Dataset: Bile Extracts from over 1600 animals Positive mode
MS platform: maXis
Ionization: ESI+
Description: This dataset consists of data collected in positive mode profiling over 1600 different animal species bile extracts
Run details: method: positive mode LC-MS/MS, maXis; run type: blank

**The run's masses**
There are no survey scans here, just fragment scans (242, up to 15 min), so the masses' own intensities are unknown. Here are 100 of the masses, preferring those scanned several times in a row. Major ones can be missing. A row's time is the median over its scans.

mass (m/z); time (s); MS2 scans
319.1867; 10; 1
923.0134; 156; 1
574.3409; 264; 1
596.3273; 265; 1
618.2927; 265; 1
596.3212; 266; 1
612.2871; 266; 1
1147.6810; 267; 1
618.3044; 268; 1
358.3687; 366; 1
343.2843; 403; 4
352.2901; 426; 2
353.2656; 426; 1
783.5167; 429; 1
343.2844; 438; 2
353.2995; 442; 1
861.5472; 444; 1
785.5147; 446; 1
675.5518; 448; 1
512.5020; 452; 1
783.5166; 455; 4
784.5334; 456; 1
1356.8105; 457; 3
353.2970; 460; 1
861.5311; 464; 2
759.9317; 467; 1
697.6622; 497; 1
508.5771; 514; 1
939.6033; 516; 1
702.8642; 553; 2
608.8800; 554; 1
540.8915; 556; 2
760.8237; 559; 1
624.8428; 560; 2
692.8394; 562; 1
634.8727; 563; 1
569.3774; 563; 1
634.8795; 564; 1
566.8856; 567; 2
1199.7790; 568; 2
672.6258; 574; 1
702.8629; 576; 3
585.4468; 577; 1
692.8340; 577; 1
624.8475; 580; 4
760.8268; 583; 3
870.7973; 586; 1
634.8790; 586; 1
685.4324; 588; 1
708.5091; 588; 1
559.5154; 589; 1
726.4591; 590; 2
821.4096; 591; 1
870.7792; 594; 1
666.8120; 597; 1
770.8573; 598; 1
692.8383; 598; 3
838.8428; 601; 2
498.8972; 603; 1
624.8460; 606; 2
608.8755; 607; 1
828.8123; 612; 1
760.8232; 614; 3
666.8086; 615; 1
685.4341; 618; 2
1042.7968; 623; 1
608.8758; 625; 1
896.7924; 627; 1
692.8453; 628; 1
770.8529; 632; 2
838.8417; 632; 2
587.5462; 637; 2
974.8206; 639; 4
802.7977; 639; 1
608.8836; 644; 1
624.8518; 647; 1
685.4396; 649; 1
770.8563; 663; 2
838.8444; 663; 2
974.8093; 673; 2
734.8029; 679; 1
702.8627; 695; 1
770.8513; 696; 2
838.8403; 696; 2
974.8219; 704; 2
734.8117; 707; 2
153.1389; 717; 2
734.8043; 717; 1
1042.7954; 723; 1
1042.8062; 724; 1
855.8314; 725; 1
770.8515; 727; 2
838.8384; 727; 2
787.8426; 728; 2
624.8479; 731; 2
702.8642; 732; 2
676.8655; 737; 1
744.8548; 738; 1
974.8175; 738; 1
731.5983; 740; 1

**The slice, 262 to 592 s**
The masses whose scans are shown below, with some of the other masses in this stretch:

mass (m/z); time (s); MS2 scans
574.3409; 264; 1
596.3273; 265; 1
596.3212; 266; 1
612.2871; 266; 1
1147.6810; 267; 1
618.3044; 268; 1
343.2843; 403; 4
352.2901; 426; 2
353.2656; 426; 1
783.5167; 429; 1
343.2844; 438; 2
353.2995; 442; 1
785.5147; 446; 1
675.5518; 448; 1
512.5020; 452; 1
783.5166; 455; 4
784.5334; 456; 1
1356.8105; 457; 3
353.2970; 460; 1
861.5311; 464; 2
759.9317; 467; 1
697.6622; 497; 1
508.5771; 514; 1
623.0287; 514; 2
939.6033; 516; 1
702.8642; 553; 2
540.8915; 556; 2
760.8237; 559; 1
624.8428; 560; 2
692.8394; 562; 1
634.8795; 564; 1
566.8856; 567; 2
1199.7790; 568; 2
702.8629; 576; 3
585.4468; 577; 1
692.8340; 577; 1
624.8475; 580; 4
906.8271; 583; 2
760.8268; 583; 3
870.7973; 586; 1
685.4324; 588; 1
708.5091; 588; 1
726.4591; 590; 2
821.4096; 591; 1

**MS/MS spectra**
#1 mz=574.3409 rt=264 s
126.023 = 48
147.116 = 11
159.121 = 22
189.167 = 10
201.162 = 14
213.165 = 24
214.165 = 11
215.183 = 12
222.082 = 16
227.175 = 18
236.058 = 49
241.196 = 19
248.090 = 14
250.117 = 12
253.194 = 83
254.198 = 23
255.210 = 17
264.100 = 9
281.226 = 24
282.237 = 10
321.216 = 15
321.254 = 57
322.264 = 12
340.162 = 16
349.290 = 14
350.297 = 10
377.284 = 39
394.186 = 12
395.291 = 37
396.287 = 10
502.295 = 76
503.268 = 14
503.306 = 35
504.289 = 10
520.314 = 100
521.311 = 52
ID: Composition C29H52NO8S+; not identified further.
Assigned peaks:
126.023 C2H8NO3S+
147.116 C11H15+
159.121 C9H19S+
189.167 C11H25S+
201.162 C15H21+
213.165 C16H21+
215.183 C13H27S+
236.058 C8H14NO5S+
248.090 C13H14NO4+
253.194 C19H25+
255.210 C19H27+
264.100 C17H14NO2+
281.226 C21H29+
394.186 C17H32NO7S+ (loss of C12H20O)
395.291 C27H39O2+
502.295 C29H44NO4S+
503.268 C25H43O8S+ (loss of C4H9N)
521.311 C26H49O8S+ (loss of C3H3N)

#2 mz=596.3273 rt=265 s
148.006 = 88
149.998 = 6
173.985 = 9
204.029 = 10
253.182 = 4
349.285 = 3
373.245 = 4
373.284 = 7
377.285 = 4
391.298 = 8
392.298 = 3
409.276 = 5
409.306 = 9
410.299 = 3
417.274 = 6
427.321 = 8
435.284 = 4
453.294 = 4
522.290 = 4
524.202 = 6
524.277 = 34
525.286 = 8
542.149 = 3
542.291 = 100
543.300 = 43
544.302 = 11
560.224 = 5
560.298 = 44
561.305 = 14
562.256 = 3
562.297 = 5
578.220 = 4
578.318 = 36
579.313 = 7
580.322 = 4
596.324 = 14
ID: [M+Na]+ of C29H51NO8S; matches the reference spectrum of S(=O)(=O)(O)CCNC(=O)C(C)C(O)CCC(C)C1CCC2C3C(O)CC4CC(O)CCC4(C)C3CC(O)C12C.
Assigned peaks:
148.006 C4H6NO3S+
149.998 C5H5NNaOS+
173.985 C5H4NO4S+
596.324 C29H51NNaO8S+ precursor

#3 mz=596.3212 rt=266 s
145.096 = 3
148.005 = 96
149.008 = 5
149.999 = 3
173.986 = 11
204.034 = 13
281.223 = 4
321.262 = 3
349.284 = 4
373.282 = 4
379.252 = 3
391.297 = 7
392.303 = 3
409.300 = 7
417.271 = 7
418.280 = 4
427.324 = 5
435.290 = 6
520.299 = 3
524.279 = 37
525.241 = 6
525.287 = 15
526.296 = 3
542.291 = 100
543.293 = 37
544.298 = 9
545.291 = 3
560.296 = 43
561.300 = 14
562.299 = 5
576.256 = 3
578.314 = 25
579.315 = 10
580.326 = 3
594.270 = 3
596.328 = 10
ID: [M+Na]+ of C29H51NO8S; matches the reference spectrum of CC(CCC(O)C(C)C(=O)NCCS(=O)(=O)O)C1CCC2C3C(O)CC4CC(O)CCC4(C)C3CC(O)C12C.
Assigned peaks:
148.005 C4H6NO3S+
173.986 C5H4NO4S+
204.034 C7H10NO4S+
578.314 C29H49NNaO7S+ (loss of H2O)
596.328 C29H51NNaO8S+ precursor

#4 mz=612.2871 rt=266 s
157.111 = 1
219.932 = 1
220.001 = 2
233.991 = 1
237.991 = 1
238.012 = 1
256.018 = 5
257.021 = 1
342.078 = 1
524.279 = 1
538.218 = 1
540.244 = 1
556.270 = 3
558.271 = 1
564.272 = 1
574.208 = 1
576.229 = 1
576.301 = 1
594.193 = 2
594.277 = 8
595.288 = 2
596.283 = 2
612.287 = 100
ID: Tentative composition C32H44NaO10+. The selected precursor is its M+1 isotope peak.

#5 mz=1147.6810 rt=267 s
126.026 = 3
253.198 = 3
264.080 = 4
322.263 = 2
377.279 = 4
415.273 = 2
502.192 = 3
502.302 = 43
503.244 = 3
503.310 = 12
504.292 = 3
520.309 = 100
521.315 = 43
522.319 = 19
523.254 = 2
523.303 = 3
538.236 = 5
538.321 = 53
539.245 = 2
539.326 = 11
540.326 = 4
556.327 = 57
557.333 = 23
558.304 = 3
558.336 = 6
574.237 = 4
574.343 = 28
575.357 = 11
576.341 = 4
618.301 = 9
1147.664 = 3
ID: Comes out with scan 2, and the two masses fit one molecule, C29H51NO8S, as [M+Na]+ there and [2M+H]+ here. The ion is then C58H103N2O16S2+.

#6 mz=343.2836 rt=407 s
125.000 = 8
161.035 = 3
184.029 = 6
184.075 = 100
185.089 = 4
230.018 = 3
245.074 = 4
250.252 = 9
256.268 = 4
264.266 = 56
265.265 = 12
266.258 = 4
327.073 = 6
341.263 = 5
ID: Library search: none. Candidate ion formulas, none certain: C21H35N4+ 0.38.

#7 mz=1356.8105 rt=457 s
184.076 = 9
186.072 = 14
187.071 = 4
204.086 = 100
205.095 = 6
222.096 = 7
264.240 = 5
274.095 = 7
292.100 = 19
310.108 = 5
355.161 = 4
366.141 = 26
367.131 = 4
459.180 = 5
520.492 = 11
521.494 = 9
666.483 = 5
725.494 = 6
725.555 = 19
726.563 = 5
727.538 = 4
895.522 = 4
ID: Likely formula C65H117N3O26 ([M+H]+, ion C65H118N3O26+). A better scan would help confirm this.
Ranked candidates for C65H117N3O26 [M+H]+:
GM2 d18:0/16:1, CCCCCCC=CCCCCCCCC(=O)NC(COC1OC(CO)C(OC2OC(CO)C(OC3OC(CO)C(O)C(O)C3NC(C)=O)C(OC3(C(=O)O)CC(O)C(NC(C)=O)C(C(O)C(O)CO)O3)C2O)C(O)C1O)C(O)CCCCCCCCCCCCCCC 0.17
GM2 d18:1/16:0, CCCCCCCCCCCCCC=CC(O)C(COC1OC(CO)C(OC2OC(CO)C(OC3OC(CO)C(O)C(O)C3NC(C)=O)C(OC3(C(=O)O)CC(O)C(NC(C)=O)C(C(O)C(O)CO)O3)C2O)C(O)C1O)NC(=O)CCCCCCCCCCCCCCC 0.15
GM2 d20:0/14:1, CCCCC=CCCCCCCCC(=O)NC(COC1OC(CO)C(OC2OC(CO)C(OC3OC(CO)C(O)C(O)C3NC(C)=O)C(OC3(C(=O)O)CC(O)C(NC(C)=O)C(C(O)C(O)CO)O3)C2O)C(O)C1O)C(O)CCCCCCCCCCCCCCCCC 0.06
CCCCCCCCCCCCCC=CC(O)C(COC1OC(CO)C(OC2OC(CO)C(OC3OC(COC4(C(=O)O)CC(O)C(NC(C)=O)C(C(O)C(O)CO)O4)C(O)C(O)C3NC(C)=O)C(O)C2O)C(O)C1O)NC(=O)CCCCCCCCCCCCCCC 0.03
other 0.59
Assigned peaks:
184.076 C12H10NO+
186.072 C3H12N3O6+
187.071 C7H11N2O4+
204.086 C8H14NO5+
222.096 C8H16NO6+
310.108 C18H16NO4+

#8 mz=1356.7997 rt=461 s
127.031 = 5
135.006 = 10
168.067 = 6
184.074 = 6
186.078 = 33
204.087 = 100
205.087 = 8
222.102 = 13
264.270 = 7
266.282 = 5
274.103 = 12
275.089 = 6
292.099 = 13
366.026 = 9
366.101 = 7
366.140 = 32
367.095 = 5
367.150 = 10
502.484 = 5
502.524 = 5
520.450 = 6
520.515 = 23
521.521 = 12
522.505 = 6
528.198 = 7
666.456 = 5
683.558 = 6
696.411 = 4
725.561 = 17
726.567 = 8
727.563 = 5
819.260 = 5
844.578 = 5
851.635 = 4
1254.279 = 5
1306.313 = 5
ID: Likely formula C65H117N3O26 ([M+H]+, ion C65H118N3O26+). Class: Sphingolipids.
Ranked candidates for C65H117N3O26 [M+H]+:
GM2 d18:0/16:1, CCCCCCC=CCCCCCCCC(=O)NC(COC1OC(CO)C(OC2OC(CO)C(OC3OC(CO)C(O)C(O)C3NC(C)=O)C(OC3(C(=O)O)CC(O)C(NC(C)=O)C(C(O)C(O)CO)O3)C2O)C(O)C1O)C(O)CCCCCCCCCCCCCCC 0.26
GM2 d18:1/16:0, CCCCCCCCCCCCCC=CC(O)C(COC1OC(CO)C(OC2OC(CO)C(OC3OC(CO)C(O)C(O)C3NC(C)=O)C(OC3(C(=O)O)CC(O)C(NC(C)=O)C(C(O)C(O)CO)O3)C2O)C(O)C1O)NC(=O)CCCCCCCCCCCCCCC 0.23
GM2 d20:0/14:1, CCCCC=CCCCCCCCC(=O)NC(COC1OC(CO)C(OC2OC(CO)C(OC3OC(CO)C(O)C(O)C3NC(C)=O)C(OC3(C(=O)O)CC(O)C(NC(C)=O)C(C(O)C(O)CO)O3)C2O)C(O)C1O)C(O)CCCCCCCCCCCCCCCCC 0.09
CCCCCCCCCCCCCC=CC(O)C(COC1OC(CO)C(OC2OC(CO)C(OC3OC(COC4(C(=O)O)CC(O)C(NC(C)=O)C(C(O)C(O)CO)O4)C(O)C(O)C3NC(C)=O)C(O)C2O)C(O)C1O)NC(=O)CCCCCCCCCCCCCCC 0.04
other 0.38
Assigned peaks:
204.087 C8H14NO5+
222.102 C14H12N3+
264.270 C18H34N+
266.282 C18H36N+
274.103 C10H16N3O6+
366.140 C14H24NO10+
502.484 C30H64NO4+
851.635 C48H87N2O10+

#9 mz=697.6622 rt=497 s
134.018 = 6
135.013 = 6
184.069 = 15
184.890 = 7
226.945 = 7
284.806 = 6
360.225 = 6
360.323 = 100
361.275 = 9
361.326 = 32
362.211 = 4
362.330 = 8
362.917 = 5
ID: Composition C44H86N2NaO2+; not identified further. A better scan would help confirm this.

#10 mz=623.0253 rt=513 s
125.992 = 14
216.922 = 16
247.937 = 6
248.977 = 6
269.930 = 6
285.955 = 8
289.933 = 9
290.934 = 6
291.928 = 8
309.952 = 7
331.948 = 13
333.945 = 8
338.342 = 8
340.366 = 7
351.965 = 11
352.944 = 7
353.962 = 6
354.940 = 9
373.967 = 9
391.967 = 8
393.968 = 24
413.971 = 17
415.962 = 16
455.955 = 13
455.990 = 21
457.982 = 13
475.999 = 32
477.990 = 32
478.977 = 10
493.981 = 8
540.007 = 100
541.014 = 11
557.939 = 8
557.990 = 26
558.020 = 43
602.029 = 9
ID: Reads as inorganic or metal-containing ion. A better scan would help confirm this.

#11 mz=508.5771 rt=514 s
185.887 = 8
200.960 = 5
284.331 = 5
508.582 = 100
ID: Composition C35H74N+; not identified further. A better scan would help confirm this.

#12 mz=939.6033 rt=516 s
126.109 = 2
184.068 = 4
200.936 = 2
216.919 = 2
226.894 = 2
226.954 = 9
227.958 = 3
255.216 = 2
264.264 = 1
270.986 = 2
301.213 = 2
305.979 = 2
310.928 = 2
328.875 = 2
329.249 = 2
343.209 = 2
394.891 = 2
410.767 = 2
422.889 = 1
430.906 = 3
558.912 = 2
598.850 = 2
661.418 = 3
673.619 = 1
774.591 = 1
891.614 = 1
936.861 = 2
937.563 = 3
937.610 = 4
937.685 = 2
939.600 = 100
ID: Tentative composition C56H84NaO10+. Another ion of the same compound would help confirm this.

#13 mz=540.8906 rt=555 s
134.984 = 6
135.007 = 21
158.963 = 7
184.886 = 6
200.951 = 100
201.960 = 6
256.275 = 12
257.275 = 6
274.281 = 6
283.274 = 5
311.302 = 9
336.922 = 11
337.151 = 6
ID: Reads as inorganic or metal-containing ion.

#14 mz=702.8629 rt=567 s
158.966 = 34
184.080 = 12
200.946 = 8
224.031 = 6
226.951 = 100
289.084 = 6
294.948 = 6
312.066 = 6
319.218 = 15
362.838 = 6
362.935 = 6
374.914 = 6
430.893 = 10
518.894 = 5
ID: Reads as salt cluster ion. A better scan would help confirm this.

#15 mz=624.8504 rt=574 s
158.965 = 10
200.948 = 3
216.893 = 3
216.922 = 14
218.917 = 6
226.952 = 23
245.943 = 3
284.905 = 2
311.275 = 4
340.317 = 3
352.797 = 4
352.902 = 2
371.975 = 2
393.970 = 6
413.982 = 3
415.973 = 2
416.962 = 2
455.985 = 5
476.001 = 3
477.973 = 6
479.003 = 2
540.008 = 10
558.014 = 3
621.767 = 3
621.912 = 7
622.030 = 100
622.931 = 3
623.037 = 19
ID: Reads as inorganic or metal-containing ion. A better scan would help confirm this.

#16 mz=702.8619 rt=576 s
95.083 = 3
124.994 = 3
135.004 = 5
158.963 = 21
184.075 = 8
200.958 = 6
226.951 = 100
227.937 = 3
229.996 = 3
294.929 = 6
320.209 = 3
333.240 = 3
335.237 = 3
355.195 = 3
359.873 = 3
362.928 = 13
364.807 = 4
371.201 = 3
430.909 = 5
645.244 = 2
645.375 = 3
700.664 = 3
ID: Reads as salt cluster ion.

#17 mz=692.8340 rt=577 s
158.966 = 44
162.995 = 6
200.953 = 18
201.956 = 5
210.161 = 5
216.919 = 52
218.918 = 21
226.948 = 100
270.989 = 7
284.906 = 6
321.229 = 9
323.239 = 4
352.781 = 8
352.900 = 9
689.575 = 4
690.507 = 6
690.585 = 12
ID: Reads as inorganic or metal-containing ion.

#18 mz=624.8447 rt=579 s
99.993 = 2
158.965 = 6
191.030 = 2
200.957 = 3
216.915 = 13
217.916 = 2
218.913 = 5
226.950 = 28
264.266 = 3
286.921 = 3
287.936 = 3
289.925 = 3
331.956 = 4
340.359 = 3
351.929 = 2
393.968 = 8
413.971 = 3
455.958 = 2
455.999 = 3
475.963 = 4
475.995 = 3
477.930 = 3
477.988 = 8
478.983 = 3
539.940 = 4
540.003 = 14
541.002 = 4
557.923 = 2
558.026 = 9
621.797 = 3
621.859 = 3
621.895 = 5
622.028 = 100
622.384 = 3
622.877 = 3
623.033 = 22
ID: Reads as inorganic or metal-containing ion. A better scan would help confirm this.

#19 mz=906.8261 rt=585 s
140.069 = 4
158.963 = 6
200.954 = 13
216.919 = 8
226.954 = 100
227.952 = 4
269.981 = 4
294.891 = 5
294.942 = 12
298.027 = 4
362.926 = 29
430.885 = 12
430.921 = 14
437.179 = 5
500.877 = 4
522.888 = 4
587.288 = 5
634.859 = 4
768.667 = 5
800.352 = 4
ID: Reads as salt cluster ion.

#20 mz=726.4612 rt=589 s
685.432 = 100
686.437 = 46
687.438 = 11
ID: Tentative composition C32H74NO12P2+. Another ion of the same compound would help confirm this.

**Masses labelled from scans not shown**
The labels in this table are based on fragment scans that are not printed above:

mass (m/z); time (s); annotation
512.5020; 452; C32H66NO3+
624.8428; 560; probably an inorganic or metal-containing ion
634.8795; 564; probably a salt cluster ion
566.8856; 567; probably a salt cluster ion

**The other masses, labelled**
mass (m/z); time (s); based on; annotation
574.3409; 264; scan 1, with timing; probably [M+H]+ of the molecule that gives 596.3212 (C29H51NO8S)
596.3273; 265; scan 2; putatively CC(CCC(O)C(C)C(=O)NCCS(=O)(=O)O)C1CCC2C3C(O)CC4CC(O)CCC4(C)C3CC(O)C12C, C29H51NO8S [M+Na]+
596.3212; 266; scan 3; putatively CC(CCC(O)C(C)C(=O)NCCS(=O)(=O)O)C1CCC2C3C(O)CC4CC(O)CCC4(C)C3CC(O)C12C, C29H51NO8S [M+Na]+
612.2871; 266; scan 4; perhaps an isotope peak of C32H44NaO10+
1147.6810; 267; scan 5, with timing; probably [2M+H]+ of the molecule that gives 596.3273 (C29H51NO8S)
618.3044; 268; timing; probably [M+2Na-H]+ of the molecule that gives 596.3212 (C29H51NO8S)
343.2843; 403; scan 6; unlabelled
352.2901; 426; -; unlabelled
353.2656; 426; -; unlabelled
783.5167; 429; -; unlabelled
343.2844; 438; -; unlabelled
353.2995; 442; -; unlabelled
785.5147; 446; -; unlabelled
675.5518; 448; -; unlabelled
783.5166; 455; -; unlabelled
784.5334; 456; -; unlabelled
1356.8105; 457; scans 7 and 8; probably C65H117N3O26 [M+H]+
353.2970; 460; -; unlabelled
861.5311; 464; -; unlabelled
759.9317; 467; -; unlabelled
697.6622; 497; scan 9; probably C44H86N2NaO2+
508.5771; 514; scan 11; probably C35H74N+
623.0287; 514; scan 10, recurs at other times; probably an inorganic or metal-containing ion (perhaps background, or a peak's tail)
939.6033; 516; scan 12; tentatively C56H84NaO10+
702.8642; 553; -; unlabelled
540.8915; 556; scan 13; probably an inorganic or metal-containing ion
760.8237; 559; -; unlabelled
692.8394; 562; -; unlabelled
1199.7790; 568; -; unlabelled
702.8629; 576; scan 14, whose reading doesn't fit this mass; unlabelled
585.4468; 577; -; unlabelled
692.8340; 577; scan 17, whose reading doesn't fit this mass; unlabelled
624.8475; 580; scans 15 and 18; probably an inorganic or metal-containing ion
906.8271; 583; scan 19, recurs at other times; probably a salt cluster ion (perhaps background, or a peak's tail)
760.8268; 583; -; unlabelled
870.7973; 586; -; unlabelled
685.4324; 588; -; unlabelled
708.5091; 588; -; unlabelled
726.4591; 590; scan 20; tentatively C32H74NO12P2+
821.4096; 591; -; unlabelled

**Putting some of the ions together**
- At 265 s, 2 masses probably come from one molecule, putatively CC(CCC(O)C(C)C(=O)NCCS(=O)(=O)O)C1CCC2C3C(O)CC4CC(O)CCC4(C)C3CC(O)C12C (C29H51NO8S): 596.3273 [M+Na]+ and 1147.6810 [2M+H]+.
- At 266 s, 3 masses probably come from one molecule, putatively CC(CCC(O)C(C)C(=O)NCCS(=O)(=O)O)C1CCC2C3C(O)CC4CC(O)CCC4(C)C3CC(O)C12C (C29H51NO8S): 596.3212 [M+Na]+, 574.3409 [M+H]+ and 618.3044 [M+2Na-H]+.